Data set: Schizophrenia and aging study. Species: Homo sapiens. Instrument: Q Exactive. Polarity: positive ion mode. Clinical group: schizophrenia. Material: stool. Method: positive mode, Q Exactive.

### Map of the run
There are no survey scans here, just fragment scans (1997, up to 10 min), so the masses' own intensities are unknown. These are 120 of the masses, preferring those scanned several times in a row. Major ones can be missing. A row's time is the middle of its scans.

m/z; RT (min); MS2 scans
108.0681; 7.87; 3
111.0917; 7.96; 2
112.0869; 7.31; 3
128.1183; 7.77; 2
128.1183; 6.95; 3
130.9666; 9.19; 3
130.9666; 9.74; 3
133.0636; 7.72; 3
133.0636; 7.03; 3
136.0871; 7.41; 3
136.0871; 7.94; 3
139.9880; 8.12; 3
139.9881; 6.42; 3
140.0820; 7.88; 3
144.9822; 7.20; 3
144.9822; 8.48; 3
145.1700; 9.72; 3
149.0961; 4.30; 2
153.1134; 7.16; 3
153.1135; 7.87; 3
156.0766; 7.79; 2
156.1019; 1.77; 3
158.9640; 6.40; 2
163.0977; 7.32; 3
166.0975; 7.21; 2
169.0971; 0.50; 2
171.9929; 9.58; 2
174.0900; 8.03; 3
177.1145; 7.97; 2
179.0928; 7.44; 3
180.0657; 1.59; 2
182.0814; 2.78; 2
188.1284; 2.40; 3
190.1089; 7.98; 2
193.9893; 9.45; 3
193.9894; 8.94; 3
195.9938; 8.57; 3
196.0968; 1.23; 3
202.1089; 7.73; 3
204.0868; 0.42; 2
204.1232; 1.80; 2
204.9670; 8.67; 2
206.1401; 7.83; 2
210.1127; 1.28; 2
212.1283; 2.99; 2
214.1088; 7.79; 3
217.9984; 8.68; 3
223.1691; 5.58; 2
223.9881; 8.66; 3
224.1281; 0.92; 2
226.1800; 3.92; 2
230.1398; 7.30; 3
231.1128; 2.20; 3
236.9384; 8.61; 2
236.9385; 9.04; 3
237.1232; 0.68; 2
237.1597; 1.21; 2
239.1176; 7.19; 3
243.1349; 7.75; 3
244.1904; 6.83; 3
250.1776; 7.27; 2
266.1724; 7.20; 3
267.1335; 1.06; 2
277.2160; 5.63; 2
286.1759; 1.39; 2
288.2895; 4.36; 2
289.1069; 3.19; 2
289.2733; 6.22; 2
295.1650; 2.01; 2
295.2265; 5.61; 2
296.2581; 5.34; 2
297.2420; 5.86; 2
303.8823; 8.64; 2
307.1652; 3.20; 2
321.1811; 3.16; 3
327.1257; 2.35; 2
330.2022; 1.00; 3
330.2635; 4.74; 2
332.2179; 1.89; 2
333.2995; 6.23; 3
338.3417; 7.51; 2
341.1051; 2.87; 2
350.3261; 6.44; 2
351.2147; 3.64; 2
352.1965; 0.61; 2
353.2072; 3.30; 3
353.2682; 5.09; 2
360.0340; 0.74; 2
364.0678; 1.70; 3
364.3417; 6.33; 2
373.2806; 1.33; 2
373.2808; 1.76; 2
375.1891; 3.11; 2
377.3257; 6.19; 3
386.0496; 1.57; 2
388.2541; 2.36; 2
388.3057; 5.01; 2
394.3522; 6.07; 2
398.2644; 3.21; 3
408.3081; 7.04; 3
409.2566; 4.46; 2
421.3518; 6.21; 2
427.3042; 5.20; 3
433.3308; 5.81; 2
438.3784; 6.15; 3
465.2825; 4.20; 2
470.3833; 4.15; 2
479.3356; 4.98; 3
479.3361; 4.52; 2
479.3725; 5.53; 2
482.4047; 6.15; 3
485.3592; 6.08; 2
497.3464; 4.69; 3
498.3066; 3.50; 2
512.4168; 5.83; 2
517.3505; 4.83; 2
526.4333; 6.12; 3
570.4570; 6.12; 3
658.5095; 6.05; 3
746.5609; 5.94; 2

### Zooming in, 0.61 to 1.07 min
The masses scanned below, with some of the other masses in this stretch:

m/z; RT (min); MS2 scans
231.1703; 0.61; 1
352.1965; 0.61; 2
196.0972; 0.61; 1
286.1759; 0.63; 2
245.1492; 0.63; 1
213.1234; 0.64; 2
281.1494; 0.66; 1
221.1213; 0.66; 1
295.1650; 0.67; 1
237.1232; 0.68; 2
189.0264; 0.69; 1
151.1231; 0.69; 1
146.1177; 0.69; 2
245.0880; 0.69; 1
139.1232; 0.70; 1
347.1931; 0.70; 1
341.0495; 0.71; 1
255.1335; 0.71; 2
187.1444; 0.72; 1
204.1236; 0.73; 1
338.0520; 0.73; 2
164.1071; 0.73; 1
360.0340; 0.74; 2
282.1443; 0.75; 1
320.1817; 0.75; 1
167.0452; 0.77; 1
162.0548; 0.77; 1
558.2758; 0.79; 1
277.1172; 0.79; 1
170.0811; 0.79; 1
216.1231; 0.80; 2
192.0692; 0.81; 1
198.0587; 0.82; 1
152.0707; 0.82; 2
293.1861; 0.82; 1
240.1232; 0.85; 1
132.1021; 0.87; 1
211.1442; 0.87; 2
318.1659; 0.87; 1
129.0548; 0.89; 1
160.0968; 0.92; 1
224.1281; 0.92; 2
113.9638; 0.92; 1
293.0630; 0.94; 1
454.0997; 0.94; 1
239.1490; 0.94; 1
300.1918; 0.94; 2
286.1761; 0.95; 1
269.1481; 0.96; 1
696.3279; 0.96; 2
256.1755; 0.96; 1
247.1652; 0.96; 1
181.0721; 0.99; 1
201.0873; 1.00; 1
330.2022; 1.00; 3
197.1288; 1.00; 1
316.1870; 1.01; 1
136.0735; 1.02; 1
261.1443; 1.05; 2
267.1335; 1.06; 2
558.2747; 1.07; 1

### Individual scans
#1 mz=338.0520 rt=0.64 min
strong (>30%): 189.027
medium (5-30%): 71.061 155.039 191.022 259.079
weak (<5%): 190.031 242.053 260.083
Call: famotidine, NC(N)=Nc1nc(CSCCC(N)=NS(N)(=O)=O)cs1; C8H15N7O2S3, [M+H]+. No standard was run. Estimated probability 0.95. Class: Azoles.
Candidates for C8H15N7O2S3 [M+H]+, with the chance of each: famotidine, NC(N)=Nc1nc(CSCCC(N)=NS(N)(=O)=O)cs1 (95%) | something else (5%)
Fragment ions: m/z 71.061 C3H7N2+ | m/z 155.039 C5H7N4S+ (*Cc1csc(N=C(N)N)n1) | m/z 189.027 C5H9N4S2+ (*SCc1csc(N=C(N)N)n1) | m/z 259.079 C8H15N6S2+ (*N=C(N)CCSCc1csc(N=C(N)N)n1)

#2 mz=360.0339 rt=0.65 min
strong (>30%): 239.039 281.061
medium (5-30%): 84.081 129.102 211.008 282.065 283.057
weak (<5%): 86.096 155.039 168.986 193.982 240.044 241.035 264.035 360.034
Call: Elutes with scan 1, and the two masses fit one molecule, C8H15N7O2S3, as [M+H]+ there and [M+Na]+ here. Level 2: famotidine | C8H15N7O2S3 | [M+Na]+ | NC(N)=Nc1nc(CSCCC(N)=NS(N)(=O)=O)cs1. Compound class: Azoles.
Fragment ions: m/z 155.039 C5H7N4S+ (*Cc1csc(N=C(N)N)n1) | m/z 168.986 C4H6N2NaS2+ | m/z 193.982 C5H5N3NaS2+ | m/z 211.008 C5H8N4NaS2+ | m/z 239.039 C7H12N4NaS2+ | m/z 264.035 C8H11N5NaS2+ loss of H4N2O2S | m/z 281.061 C8H14N6NaS2+ loss of HNO2S | m/z 360.034 C8H15N7NaO2S3+ (precursor)

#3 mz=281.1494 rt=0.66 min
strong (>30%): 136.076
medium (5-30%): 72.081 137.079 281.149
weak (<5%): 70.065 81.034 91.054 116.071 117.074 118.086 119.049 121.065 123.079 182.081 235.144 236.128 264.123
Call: Neutral formula C14H20N2O4 ([M+H]+); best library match Tyrosyl-Valine, SMILES CC(C)C(NC(=O)C(N)Cc1ccc(O)cc1)C(=O)O. Belongs to Carboxylic acids and derivatives.
Fragment ions: m/z 70.065 C4H8N+ | m/z 72.081 C4H10N+ valine immonium | m/z 91.054 C7H7+ benzyl/tropylium | m/z 116.071 C5H10NO2+ (*NC(C(=O)O)C(C)C) | m/z 118.086 C5H12NO2+ (*NC(C(=O)O)C(C)C) | m/z 119.049 C8H7O+ | m/z 121.065 C8H9O+ | m/z 136.076 C8H10NO+ tyrosine immonium | m/z 182.081 C9H12NO3+ loss of C5H9NO | m/z 235.144 C13H19N2O2+ loss of CH2O2 | m/z 236.128 C13H18NO3+ loss of CH3NO | m/z 264.123 C14H18NO4+ loss of NH3 | m/z 281.149 C14H21N2O4+ (precursor)

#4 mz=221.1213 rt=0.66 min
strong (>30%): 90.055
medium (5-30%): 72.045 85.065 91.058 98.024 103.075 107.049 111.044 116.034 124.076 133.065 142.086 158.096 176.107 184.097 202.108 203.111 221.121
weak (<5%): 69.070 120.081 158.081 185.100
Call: Likely pantothenic acid, CC(C)(CO)C(O)C(=O)NCCC(=O)O (C9H17NO5, [M+H]+). Estimated probability 0.87. Class: Organooxygen compounds. What was isolated is the M+1 isotope of that ion.

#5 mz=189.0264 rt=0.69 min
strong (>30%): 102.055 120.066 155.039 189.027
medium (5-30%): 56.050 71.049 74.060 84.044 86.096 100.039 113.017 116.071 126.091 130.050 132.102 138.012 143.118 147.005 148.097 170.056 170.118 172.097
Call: Ion C5H9N4S2+, likely [M+H]+ of C5H8N4S2; structure open.

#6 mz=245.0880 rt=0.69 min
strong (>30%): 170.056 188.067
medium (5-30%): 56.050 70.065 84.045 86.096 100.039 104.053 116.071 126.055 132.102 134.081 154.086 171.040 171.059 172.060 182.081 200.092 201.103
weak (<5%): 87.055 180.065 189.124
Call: Ion C8H13N4O5+, likely [M+H]+ of C8H12N4O5; structure open. Estimated probability 0.85. Class: Carboxylic acids and derivatives.
Fragment ions: m/z 56.050 C3H6N+ | m/z 70.065 C4H8N+ | m/z 84.045 C4H6NO+ | m/z 86.096 C5H12N+ | m/z 87.055 C3H7N2O+ | m/z 100.039 C4H6NO2+ | m/z 116.071 C5H10NO2+ | m/z 126.055 C6H8NO2+ | m/z 134.081 C5H12NO3+ | m/z 170.056 C6H8N3O3+ loss of C2H5NO2 | m/z 171.040 C6H7N2O4+ loss of C2H6N2O | m/z 172.060 C7H10NO4+ loss of CH3N3O | m/z 188.067 C6H10N3O4+ loss of C2H3NO

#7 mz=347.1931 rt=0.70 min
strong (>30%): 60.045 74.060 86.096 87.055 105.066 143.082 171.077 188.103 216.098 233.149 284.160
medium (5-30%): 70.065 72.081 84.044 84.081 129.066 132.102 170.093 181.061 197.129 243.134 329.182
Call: Ion C14H27N4O6+, likely [M+H]+ of C14H26N4O6; structure open. Estimated probability 0.99. Class: Polypeptides.
Candidates for C14H26N4O6 [M+H]+, with the chance of each: Asn-Thr-Leu, CC(C)CC(NC(=O)C(NC(=O)C(N)CC(N)=O)C(C)O)C(=O)O (13%) | Asn-Thr-Ile, CCC(C)C(NC(=O)C(NC(=O)C(N)CC(N)=O)C(C)O)C(=O)O (6%) | something else (81%)
Fragment ions: m/z 60.045 C2H6NO+ | m/z 70.065 C4H8N+ | m/z 72.081 C4H10N+ | m/z 74.060 C3H8NO+ | m/z 84.044 C4H6NO+ | m/z 84.081 C5H10N+ | m/z 86.096 C5H12N+ | m/z 87.055 C3H7N2O+ | m/z 105.066 C3H9N2O2+ | m/z 129.066 C5H9N2O2+ | m/z 132.102 C6H14NO2+ | m/z 143.082 C6H11N2O2+ | m/z 170.093 C7H12N3O2+ | m/z 171.077 C7H11N2O3+ | m/z 181.061 C8H9N2O3+ | m/z 188.103 C7H14N3O3+ | m/z 197.129 C10H17N2O2+ | m/z 216.098 C8H14N3O4+ | m/z 233.149 C10H21N2O4+ | m/z 243.134 C11H19N2O4+ | m/z 284.160 C13H22N3O4+ loss of CH5NO2 | m/z 329.182 C14H25N4O5+ loss of H2O

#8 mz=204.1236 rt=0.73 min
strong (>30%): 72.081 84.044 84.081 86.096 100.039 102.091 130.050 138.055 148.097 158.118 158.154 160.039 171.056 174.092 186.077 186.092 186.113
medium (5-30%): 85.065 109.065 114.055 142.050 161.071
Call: Best ion formula, uncertain: C9H18NO4+. This scan alone may not settle the call. Estimated probability 0.84.
Fragment ions: m/z 72.081 C4H10N+ | m/z 84.044 C4H6NO+ | m/z 84.081 C5H10N+ | m/z 85.065 C5H9O+ | m/z 86.096 C5H12N+ | m/z 100.039 C4H6NO2+ | m/z 102.091 C5H12NO+ | m/z 109.065 C7H9O+ | m/z 114.055 C5H8NO2+ loss of C4H10O2 | m/z 130.050 C5H8NO3+ loss of C4H10O | m/z 138.055 C7H8NO2+ | m/z 142.050 C6H8NO3+ | m/z 148.097 C6H14NO3+ loss of C3H4O | m/z 158.118 C8H16NO2+ loss of CH2O2 | m/z 186.113 C9H16NO3+ loss of H2O

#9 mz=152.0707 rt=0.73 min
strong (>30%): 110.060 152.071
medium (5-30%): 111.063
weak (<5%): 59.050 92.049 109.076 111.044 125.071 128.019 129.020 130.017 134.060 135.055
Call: Composition C8H10NO2+; not identified further. Estimated probability 1.00.
Fragment ions: m/z 110.060 C6H8NO+ loss of C2H2O | m/z 152.071 C8H10NO2+ (precursor)

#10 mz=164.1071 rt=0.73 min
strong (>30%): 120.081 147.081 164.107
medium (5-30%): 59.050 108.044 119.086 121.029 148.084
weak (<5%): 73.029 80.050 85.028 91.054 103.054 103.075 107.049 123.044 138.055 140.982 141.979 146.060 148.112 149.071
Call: Composition C10H14NO+; not identified further. Estimated probability 0.94.
Fragment ions: m/z 59.050 C3H7O+ | m/z 91.054 C7H7+ loss of C3H7NO | m/z 107.049 C7H7O+ loss of C3H7N | m/z 108.044 C6H6NO+ loss of C4H8 | m/z 119.086 C9H11+ loss of CH3NO | m/z 120.081 C8H10N+ loss of C2H4O | m/z 147.081 C10H11O+ loss of NH3 | m/z 164.107 C10H14NO+ (precursor)

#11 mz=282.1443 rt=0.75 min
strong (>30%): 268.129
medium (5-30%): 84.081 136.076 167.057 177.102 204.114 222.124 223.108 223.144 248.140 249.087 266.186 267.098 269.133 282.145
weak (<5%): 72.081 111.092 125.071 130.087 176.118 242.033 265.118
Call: Formula candidates: C13H20N3O4+ 0.75. Top candidate: [M+H]+ of C13H19N3O4. If C13H20N3O4+: assigned ions: 268.129 C12H18N3O4+, 265.118 C13H17N2O4+, 223.144 C12H19N2O2+, 223.108 C11H15N2O3+, 222.124 C11H16N3O2+, 204.114 C11H14N3O+, 177.102 C10H13N2O+, 136.076 C8H10NO+, 130.087 C6H12NO2+, 111.092 C6H11N2+, 84.081 C5H10N+. Mass differences fit C2H4O2 to 222.124.

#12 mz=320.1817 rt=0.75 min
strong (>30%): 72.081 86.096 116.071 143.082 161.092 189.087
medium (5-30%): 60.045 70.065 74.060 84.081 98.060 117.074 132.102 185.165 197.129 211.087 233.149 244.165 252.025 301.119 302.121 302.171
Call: Ion C13H26N3O6+, likely [M+H]+ of C13H25N3O6; structure open. Estimated probability 0.95. Class: Carboxylic acids and derivatives.
Candidates for C13H25N3O6 [M+H]+, with the chance of each: Ser-Thr-Ile, CCC(C)C(NC(=O)C(NC(=O)C(N)CO)C(C)O)C(=O)O (10%) | Ser-Thr-Leu, CC(C)CC(NC(=O)C(NC(=O)C(N)CO)C(C)O)C(=O)O (10%) | something else (80%)
Fragment ions: m/z 60.045 C2H6NO+ | m/z 70.065 C4H8N+ | m/z 72.081 C4H10N+ | m/z 74.060 C3H8NO+ | m/z 84.081 C5H10N+ | m/z 86.096 C5H12N+ | m/z 98.060 C5H8NO+ | m/z 116.071 C5H10NO2+ | m/z 132.102 C6H14NO2+ | m/z 143.082 C6H11N2O2+ | m/z 161.092 C6H13N2O3+ | m/z 185.165 C10H21N2O+ | m/z 189.087 C7H13N2O4+ | m/z 197.129 C10H17N2O2+ | m/z 233.149 C10H21N2O4+ loss of C3H5NO2 | m/z 244.165 C11H22N3O3+ loss of C2H4O3 | m/z 302.171 C13H24N3O5+ loss of H2O

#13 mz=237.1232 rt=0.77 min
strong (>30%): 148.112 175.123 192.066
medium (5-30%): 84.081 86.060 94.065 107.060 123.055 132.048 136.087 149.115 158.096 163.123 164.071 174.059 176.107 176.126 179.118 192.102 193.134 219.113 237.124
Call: Composition C12H17N2O3+; not identified further. Estimated probability 0.98.
Candidates for C12H18N2O4 [M+H-H2O]+, with the chance of each: pyrraline, NC(CCCCn1c(C=O)ccc1CO)C(=O)O (15%) | something else (85%)
Fragment ions: m/z 84.081 C5H10N+ | m/z 86.060 C4H8NO+ | m/z 94.065 C6H8N+ | m/z 107.060 C6H7N2+ | m/z 123.055 C6H7N2O+ | m/z 148.112 C10H14N+ loss of C2H3NO3 | m/z 158.096 C11H12N+ loss of CH5NO3 | m/z 163.123 C10H15N2+ loss of C2H2O3 | m/z 164.071 C9H10NO2+ loss of C3H7NO | m/z 175.123 C11H15N2+ loss of CH2O3 | m/z 176.107 C11H14NO+ loss of CH3NO2 | m/z 179.118 C10H15N2O+ loss of C2H2O2 | m/z 192.066 C10H10NO3+ loss of C2H7N | m/z 192.102 C11H14NO2+ loss of CH3NO | m/z 193.134 C11H17N2O+ loss of CO2 | m/z 219.113 C12H15N2O2+ loss of H2O | m/z 237.124 C12H17N2O3+ (precursor)

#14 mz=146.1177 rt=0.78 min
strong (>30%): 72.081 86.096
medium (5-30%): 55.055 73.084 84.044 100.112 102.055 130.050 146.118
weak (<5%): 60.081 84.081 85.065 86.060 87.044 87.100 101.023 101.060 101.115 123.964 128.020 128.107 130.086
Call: Composition C7H16NO2+; not identified further. Estimated probability 0.99.
Fragment ions: m/z 55.055 C4H7+ loss of C3H9NO2 | m/z 72.081 C4H10N+ loss of C3H6O2 | m/z 84.044 C4H6NO+ | m/z 86.096 C5H12N+ loss of C2H4O2 | m/z 87.044 C4H7O2+ loss of C3H9N | m/z 100.112 C6H14N+ loss of CH2O2 | m/z 102.055 C4H8NO2+ loss of C3H8 | m/z 146.118 C7H16NO2+ (precursor)

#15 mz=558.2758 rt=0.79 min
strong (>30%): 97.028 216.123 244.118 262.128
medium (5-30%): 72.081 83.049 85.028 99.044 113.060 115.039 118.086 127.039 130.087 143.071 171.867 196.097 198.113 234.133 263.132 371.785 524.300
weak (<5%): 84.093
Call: Ion C23H44NO14+, likely [M+H]+ of C23H43NO14; structure open. Estimated probability 0.87.
Fragment ions: m/z 72.081 C4H10N+ | m/z 83.049 C5H7O+ | m/z 85.028 C4H5O2+ | m/z 97.028 C5H5O2+ | m/z 99.044 C5H7O2+ | m/z 113.060 C6H9O2+ | m/z 115.039 C5H7O3+ | m/z 118.086 C5H12NO2+ | m/z 127.039 C6H7O3+ | m/z 130.087 C6H12NO2+ | m/z 143.071 C7H11O3+ | m/z 196.097 C10H14NO3+ | m/z 198.113 C10H16NO3+ | m/z 216.123 C10H18NO4+ | m/z 234.133 C10H20NO5+ | m/z 244.118 C11H18NO5+ | m/z 262.128 C11H20NO6+

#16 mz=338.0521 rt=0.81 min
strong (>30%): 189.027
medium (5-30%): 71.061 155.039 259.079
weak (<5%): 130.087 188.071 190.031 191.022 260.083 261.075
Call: famotidine, NC(N)=Nc1nc(CSCCC(N)=NS(N)(=O)=O)cs1; C8H15N7O2S3, [M+H]+. No standard was run. Estimated probability 0.95. Class: Azoles.
Candidates for C8H15N7O2S3 [M+H]+, with the chance of each: famotidine, NC(N)=Nc1nc(CSCCC(N)=NS(N)(=O)=O)cs1 (95%) | something else (5%)
Fragment ions: m/z 71.061 C3H7N2+ | m/z 155.039 C5H7N4S+ (*Cc1csc(N=C(N)N)n1) | m/z 189.027 C5H9N4S2+ (*SCc1csc(N=C(N)N)n1) | m/z 259.079 C8H15N6S2+ (*N=C(N)CCSCc1csc(N=C(N)N)n1)

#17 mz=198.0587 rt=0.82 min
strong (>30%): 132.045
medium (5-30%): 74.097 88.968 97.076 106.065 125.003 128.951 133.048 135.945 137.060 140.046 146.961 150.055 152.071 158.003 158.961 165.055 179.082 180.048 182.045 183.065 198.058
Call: Probably not a sample metabolite as such: calcium adduct ion, CaC11H12N+. Estimated probability 0.60.

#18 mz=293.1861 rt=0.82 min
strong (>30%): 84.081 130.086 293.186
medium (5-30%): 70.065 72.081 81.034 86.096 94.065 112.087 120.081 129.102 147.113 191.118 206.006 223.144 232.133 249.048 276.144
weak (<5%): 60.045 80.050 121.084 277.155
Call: Ion C16H25N2O3+, likely [M+H]+ of C16H24N2O3; structure open. Estimated probability 0.70.
Fragment ions: m/z 60.045 C2H6NO+ | m/z 70.065 C4H8N+ | m/z 72.081 C4H10N+ | m/z 80.050 C5H6N+ | m/z 81.034 C5H5O+ | m/z 84.081 C5H10N+ | m/z 86.096 C5H12N+ | m/z 94.065 C6H8N+ | m/z 120.081 C8H10N+ | m/z 129.102 C6H13N2O+ | m/z 130.086 C6H12NO2+ | m/z 147.113 C6H15N2O2+ | m/z 191.118 C11H15N2O+ | m/z 223.144 C12H19N2O2+ loss of C4H6O | m/z 232.133 C14H18NO2+ loss of C2H7NO | m/z 277.155 C15H21N2O3+ loss of CH4 | m/z 293.186 C16H25N2O3+ (precursor)

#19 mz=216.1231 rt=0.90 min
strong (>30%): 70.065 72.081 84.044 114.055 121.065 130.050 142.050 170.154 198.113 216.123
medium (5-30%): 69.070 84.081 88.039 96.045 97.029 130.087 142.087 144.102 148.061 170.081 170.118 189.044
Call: Ion C10H18NO4+, likely [M+H]+ of C10H17NO4; structure open. Estimated probability 0.90.
Candidates for C10H17NO4 [M+H]+, with the chance of each: CC(C)(O)CCN1C(=O)CCC1C(=O)O (44%) | something else (56%)
Fragment ions: m/z 69.070 C5H9+ | m/z 70.065 C4H8N+ | m/z 72.081 C4H10N+ | m/z 84.044 C4H6NO+ | m/z 84.081 C5H10N+ | m/z 88.039 C3H6NO2+ | m/z 96.045 C5H6NO+ | m/z 97.029 C5H5O2+ | m/z 114.055 C5H8NO2+ | m/z 121.065 C8H9O+ | m/z 130.050 C5H8NO3+ loss of C5H10O | m/z 130.087 C6H12NO2+ loss of C4H6O2 | m/z 142.050 C6H8NO3+ loss of C4H10O | m/z 142.087 C7H12NO2+ loss of C3H6O2 | m/z 144.102 C7H14NO2+ loss of C3H4O2 | m/z 148.061 C5H10NO4+ loss of C5H8 | m/z 170.081 C8H12NO3+ loss of C2H6O | m/z 170.118 C9H16NO2+ loss of CH2O2 | m/z 198.113 C10H16NO3+ loss of H2O | m/z 216.123 C10H18NO4+ (precursor)

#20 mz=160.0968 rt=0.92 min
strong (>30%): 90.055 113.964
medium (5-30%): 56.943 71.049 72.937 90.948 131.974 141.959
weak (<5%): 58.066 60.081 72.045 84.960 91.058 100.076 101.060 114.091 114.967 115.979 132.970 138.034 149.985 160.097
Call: Ion C7H14NO3+, likely [M+H]+ of C7H13NO3; structure open. Some main peaks are unassigned, so the spectrum may be mixed.

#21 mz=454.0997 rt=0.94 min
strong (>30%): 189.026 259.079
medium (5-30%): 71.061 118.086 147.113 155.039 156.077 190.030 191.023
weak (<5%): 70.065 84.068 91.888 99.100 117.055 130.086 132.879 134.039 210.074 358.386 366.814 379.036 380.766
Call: Fragments with one fitting formula: 156.077 C6H10N3O2+, 147.113 C6H15N2O2+, 118.086 C5H12NO2+, 71.061 C3H7N2+.

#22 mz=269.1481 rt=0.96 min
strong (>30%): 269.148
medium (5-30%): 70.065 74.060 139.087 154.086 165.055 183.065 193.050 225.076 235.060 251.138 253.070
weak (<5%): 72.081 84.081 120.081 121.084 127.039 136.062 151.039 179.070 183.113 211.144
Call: Ion C11H22N2NaO4+, likely [M+Na]+ of C11H22N2O4; structure open. Another ion of the same compound would help confirm this. Estimated probability 0.80.
Fragment ions: m/z 70.065 C4H8N+ | m/z 72.081 C4H10N+ | m/z 74.060 C3H8NO+ | m/z 84.081 C5H10N+ | m/z 120.081 C8H10N+ | m/z 127.039 C6H7O3+ | m/z 139.087 C7H11N2O+ | m/z 154.086 C8H12NO2+ | m/z 183.113 C9H15N2O2+ | m/z 211.144 C11H19N2O2+ | m/z 269.148 C11H22N2NaO4+ (precursor)

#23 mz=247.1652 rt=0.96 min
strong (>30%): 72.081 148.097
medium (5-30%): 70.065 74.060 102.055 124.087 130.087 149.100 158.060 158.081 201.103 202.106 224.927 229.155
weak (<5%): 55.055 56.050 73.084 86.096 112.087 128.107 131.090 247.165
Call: Appears at about the same time as scan 22, and together they fit one molecule, C11H22N2O4, as [M+Na]+ there and [M+H]+ here. Tentatively CCOC(=O)C(NC(=O)C(N)C(C)C)C(C)O or a related isomer (C11H22N2O4, [M+H]+). Estimated probability 0.53. Class: Carboxylic acids and derivatives.
Fragment ions: m/z 70.065 C4H8N+ | m/z 72.081 C4H10N+ | m/z 74.060 C3H8NO+ | m/z 86.096 C5H12N+ | m/z 102.055 C4H8NO2+ | m/z 130.087 C6H12NO2+ | m/z 148.097 C6H14NO3+ loss of C5H9NO | m/z 158.081 C7H12NO3+ loss of C4H11NO | m/z 229.155 C11H21N2O3+ loss of H2O | m/z 247.165 C11H23N2O4+ (precursor)

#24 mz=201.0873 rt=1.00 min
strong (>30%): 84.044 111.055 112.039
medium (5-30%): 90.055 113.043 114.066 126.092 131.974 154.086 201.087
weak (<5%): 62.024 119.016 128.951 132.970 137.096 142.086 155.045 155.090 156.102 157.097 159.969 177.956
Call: Best ion formula, uncertain: C8H13N2O4+. The call may need more than this one scan. Estimated probability 0.68.
Fragment ions: m/z 84.044 C4H6NO+ | m/z 90.055 C3H8NO2+ | m/z 111.055 C5H7N2O+ loss of C3H6O3 | m/z 112.039 C5H6NO2+ loss of C3H7NO2 | m/z 126.092 C7H12NO+ loss of CHNO3 | m/z 201.087 C8H13N2O4+ (precursor)

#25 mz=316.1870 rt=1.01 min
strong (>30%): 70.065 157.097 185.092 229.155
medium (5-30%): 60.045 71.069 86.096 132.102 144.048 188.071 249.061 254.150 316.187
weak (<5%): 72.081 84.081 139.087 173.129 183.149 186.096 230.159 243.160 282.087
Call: Tentatively Ser-Pro-Ile, CCC(C)C(NC(=O)C1CCCN1C(=O)C(N)CO)C(=O)O or a related isomer (C14H25N3O5, [M+H]+). Estimated probability 0.54.
Fragment ions: m/z 60.045 C2H6NO+ | m/z 70.065 C4H8N+ | m/z 84.081 C5H10N+ | m/z 86.096 C5H12N+ | m/z 132.102 C6H14NO2+ | m/z 157.097 C7H13N2O2+ | m/z 173.129 C8H17N2O2+ | m/z 185.092 C8H13N2O3+ | m/z 188.071 C11H10NO2+ | m/z 229.155 C11H21N2O3+ loss of C3H5NO2 | m/z 254.150 C12H20N3O3+ loss of C2H6O2 | m/z 316.187 C14H26N3O5+ (precursor)

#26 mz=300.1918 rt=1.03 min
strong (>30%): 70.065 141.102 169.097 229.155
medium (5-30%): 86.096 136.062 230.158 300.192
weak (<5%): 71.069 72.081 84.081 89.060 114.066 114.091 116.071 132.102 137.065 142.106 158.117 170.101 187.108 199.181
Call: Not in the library, but it fragments like diprotin A (CCC(C)C(N)C(=O)N1CCCC1C(=O)NC(C(=O)O)C(C)CC) offset by -42.0470 = -C3H6. Ion C14H26N3O4+, neutral C14H25N3O4. Treat the relationship as a lead only.
Fragment ions: m/z 70.065 C4H8N+ | m/z 72.081 C4H10N+ | m/z 84.081 C5H10N+ | m/z 86.096 C5H12N+ | m/z 116.071 C5H10NO2+ | m/z 132.102 C6H14NO2+ | m/z 141.102 C7H13N2O+ | m/z 169.097 C8H13N2O2+ | m/z 187.108 C8H15N2O3+ | m/z 229.155 C11H21N2O3+ loss of C3H5NO | m/z 300.192 C14H26N3O4+ (precursor)

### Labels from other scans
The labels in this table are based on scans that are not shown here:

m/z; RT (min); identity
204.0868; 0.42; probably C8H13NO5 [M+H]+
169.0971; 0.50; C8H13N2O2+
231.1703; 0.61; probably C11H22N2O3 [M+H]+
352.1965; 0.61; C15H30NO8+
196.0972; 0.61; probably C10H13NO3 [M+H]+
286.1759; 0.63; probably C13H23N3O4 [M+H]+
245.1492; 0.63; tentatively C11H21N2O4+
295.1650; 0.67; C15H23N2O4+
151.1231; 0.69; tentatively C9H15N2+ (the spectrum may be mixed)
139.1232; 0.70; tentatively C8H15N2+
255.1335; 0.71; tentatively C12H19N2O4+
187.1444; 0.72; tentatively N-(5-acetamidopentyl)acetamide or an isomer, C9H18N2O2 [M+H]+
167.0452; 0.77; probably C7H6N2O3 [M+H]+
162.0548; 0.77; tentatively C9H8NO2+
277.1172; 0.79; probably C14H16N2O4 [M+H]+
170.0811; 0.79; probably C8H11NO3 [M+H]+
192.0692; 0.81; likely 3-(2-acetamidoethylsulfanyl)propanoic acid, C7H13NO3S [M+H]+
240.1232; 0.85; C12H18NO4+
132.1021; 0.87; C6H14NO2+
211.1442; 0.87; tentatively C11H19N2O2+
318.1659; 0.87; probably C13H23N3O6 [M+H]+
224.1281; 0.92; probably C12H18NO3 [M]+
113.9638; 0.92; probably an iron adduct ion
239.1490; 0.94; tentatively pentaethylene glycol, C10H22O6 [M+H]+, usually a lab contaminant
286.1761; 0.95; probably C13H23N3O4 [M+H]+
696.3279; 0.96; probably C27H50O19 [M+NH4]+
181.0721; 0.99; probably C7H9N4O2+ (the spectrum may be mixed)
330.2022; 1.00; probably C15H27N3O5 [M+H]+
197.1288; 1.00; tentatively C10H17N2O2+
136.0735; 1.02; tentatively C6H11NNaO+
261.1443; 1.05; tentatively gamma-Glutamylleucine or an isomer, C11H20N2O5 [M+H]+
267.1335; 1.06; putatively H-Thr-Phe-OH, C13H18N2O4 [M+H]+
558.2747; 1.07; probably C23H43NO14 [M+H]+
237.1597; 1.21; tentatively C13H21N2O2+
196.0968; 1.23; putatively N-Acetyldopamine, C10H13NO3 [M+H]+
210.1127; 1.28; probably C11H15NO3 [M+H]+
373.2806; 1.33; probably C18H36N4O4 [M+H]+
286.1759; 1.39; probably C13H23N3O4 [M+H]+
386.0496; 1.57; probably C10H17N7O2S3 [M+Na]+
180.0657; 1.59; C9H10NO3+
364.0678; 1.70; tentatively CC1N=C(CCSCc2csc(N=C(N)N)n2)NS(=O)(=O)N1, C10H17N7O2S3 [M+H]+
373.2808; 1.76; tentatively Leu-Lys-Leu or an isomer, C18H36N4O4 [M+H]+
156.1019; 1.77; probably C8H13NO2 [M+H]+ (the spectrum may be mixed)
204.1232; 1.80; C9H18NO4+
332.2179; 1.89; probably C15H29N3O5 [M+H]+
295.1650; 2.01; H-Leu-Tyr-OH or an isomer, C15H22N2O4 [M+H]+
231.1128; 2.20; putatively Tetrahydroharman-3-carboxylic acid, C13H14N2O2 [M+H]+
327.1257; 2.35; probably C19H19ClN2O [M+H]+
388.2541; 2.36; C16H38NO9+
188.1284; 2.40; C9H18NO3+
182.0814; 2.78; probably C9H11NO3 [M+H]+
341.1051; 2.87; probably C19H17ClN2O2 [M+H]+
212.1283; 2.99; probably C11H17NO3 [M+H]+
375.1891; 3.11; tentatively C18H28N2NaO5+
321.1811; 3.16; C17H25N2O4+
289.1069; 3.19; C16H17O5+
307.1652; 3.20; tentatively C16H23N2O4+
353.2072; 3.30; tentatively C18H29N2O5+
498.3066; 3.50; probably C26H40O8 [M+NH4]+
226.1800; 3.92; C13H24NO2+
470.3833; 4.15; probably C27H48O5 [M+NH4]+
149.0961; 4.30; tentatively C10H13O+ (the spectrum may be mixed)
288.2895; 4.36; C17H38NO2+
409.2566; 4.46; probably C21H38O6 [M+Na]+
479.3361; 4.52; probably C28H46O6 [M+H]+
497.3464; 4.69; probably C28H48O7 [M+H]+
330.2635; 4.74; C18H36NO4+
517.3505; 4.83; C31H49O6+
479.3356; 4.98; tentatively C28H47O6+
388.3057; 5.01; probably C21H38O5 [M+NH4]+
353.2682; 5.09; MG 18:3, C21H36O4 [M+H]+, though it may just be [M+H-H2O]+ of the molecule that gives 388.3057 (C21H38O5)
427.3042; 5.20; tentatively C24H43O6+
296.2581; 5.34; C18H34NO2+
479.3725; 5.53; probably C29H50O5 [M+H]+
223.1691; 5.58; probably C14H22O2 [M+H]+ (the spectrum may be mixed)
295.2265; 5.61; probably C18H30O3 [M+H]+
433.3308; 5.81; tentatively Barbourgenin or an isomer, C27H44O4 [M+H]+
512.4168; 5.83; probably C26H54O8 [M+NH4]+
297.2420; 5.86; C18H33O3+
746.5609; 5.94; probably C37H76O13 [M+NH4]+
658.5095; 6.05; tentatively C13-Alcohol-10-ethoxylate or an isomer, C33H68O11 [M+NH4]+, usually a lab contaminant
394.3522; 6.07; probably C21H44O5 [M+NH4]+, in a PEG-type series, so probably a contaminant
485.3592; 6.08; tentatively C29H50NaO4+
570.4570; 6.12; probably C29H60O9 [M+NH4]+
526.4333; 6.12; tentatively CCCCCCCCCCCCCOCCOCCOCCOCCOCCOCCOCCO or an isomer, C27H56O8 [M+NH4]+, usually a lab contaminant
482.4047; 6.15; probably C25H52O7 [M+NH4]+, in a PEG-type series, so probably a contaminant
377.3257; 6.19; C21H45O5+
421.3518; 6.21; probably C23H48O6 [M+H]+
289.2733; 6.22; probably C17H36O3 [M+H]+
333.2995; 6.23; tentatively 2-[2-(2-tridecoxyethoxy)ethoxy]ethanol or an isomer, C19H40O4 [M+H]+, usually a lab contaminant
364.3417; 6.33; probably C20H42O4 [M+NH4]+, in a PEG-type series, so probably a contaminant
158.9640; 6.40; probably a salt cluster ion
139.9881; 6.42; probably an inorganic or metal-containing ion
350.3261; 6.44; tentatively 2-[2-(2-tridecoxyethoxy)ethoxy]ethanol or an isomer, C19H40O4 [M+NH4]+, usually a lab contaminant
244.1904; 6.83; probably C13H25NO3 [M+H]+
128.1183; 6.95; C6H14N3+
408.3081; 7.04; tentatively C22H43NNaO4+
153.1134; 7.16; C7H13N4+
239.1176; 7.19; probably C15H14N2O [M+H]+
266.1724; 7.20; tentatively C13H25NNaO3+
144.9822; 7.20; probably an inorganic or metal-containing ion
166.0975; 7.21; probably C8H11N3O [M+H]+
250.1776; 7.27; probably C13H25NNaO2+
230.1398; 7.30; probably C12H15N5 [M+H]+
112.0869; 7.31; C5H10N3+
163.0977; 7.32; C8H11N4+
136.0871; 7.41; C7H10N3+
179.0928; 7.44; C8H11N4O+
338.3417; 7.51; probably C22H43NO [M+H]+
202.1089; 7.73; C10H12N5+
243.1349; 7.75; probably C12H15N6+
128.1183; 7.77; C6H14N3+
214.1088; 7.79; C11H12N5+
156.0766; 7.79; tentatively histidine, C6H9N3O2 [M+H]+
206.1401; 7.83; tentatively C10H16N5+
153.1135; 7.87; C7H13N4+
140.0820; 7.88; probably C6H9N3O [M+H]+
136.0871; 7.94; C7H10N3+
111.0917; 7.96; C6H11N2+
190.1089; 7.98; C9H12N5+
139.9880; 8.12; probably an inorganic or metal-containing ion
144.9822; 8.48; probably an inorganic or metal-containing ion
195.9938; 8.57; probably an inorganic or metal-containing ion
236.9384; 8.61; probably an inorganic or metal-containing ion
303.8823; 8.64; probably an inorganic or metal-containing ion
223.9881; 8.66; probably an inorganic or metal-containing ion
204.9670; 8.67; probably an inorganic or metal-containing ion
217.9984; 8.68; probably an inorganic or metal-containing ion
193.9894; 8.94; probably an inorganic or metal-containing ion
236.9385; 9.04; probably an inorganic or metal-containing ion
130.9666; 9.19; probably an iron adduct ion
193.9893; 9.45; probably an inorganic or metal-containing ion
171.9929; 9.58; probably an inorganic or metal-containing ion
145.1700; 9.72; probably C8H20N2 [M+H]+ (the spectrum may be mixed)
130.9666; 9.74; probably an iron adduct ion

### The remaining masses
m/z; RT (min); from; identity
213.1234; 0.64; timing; probably [M+NH4]+ of the molecule that gives 196.0972 (C10H13NO3)
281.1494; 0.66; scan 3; putatively Tyrosyl-Valine, C14H20N2O4 [M+H]+
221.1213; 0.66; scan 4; perhaps an isotope peak of C9H18NO5+
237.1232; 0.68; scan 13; C12H17N2O3+
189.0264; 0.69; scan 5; probably C5H8N4S2 [M+H]+
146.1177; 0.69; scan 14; C7H16NO2+
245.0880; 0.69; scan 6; probably C8H12N4O5 [M+H]+
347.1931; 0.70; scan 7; probably C14H26N4O6 [M+H]+
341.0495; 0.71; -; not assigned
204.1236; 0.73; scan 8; tentatively C9H18NO4+
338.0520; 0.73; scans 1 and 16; famotidine, C8H15N7O2S3 [M+H]+
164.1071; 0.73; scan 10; C10H14NO+
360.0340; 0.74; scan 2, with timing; probably [M+Na]+ of the molecule that gives 338.0520 (famotidine)
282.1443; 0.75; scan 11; not assigned
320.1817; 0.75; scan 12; probably C13H25N3O6 [M+H]+
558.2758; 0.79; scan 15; probably C23H43NO14 [M+H]+
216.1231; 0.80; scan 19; probably C10H17NO4 [M+H]+
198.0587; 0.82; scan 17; probably a calcium adduct ion
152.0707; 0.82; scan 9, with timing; probably [M+H-H2O]+ of the molecule that gives 170.0811 (C8H11NO3)
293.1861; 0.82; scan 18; probably C16H24N2O3 [M+H]+
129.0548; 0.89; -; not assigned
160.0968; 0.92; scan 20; probably C7H13NO3 [M+H]+ (the spectrum may be mixed)
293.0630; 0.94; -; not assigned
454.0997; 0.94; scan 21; not assigned
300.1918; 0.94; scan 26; C14H26N3O4+
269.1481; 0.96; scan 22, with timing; probably [M+Na]+ of the molecule that gives 247.1652 (tentatively CCOC(=O)C(NC(=O)C(N)C(C)C)C(C)O or an isomer)
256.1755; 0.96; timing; probably [M+NH4]+ of the molecule that gives 239.1490 (tentatively pentaethylene glycol), usually a lab contaminant
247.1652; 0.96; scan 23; tentatively CCOC(=O)C(NC(=O)C(N)C(C)C)C(C)O or an isomer, C11H22N2O4 [M+H]+
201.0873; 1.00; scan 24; tentatively C8H13N2O4+
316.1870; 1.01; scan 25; tentatively Ser-Pro-Ile or an isomer, C14H25N3O5 [M+H]+
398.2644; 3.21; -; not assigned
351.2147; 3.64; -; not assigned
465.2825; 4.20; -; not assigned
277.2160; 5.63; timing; probably [M+H-H2O]+ of the molecule that gives 295.2265 (C18H30O3)
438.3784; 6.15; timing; probably [M+NH4]+ of the molecule that gives 421.3518 (C23H48O6)
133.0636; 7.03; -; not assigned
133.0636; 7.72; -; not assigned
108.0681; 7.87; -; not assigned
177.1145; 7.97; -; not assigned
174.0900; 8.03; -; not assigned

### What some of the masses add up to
- At 0.61 min, 2 masses probably come from one molecule, C10H13NO3: 196.0972 [M+H]+ and 213.1234 [M+NH4]+.
- At 0.73 min, 2 masses probably come from one molecule, famotidine (C8H15N7O2S3): 338.0520 [M+H]+ and 360.0340 [M+Na]+.
- At 0.79 min, 2 masses probably come from one molecule, C8H11NO3: 170.0811 [M+H]+ and 152.0707 [M+H-H2O]+.
- At 0.94 min, 2 masses probably come from one molecule, tentatively pentaethylene glycol (C10H22O6), usually a lab contaminant: 239.1490 [M+H]+ and 256.1755 [M+NH4]+.
- At 0.96 min, 2 masses probably come from one molecule, tentatively CCOC(=O)C(NC(=O)C(N)C(C)C)C(C)O or an isomer (C11H22N2O4): 247.1652 [M+H]+ and 269.1481 [M+Na]+.
- At 5.61 min, 2 masses probably come from one molecule, C18H30O3: 295.2265 [M+H]+ and 277.2160 [M+H-H2O]+.
- At 6.21 min, 2 masses probably come from one molecule, C23H48O6: 421.3518 [M+H]+ and 438.3784 [M+NH4]+.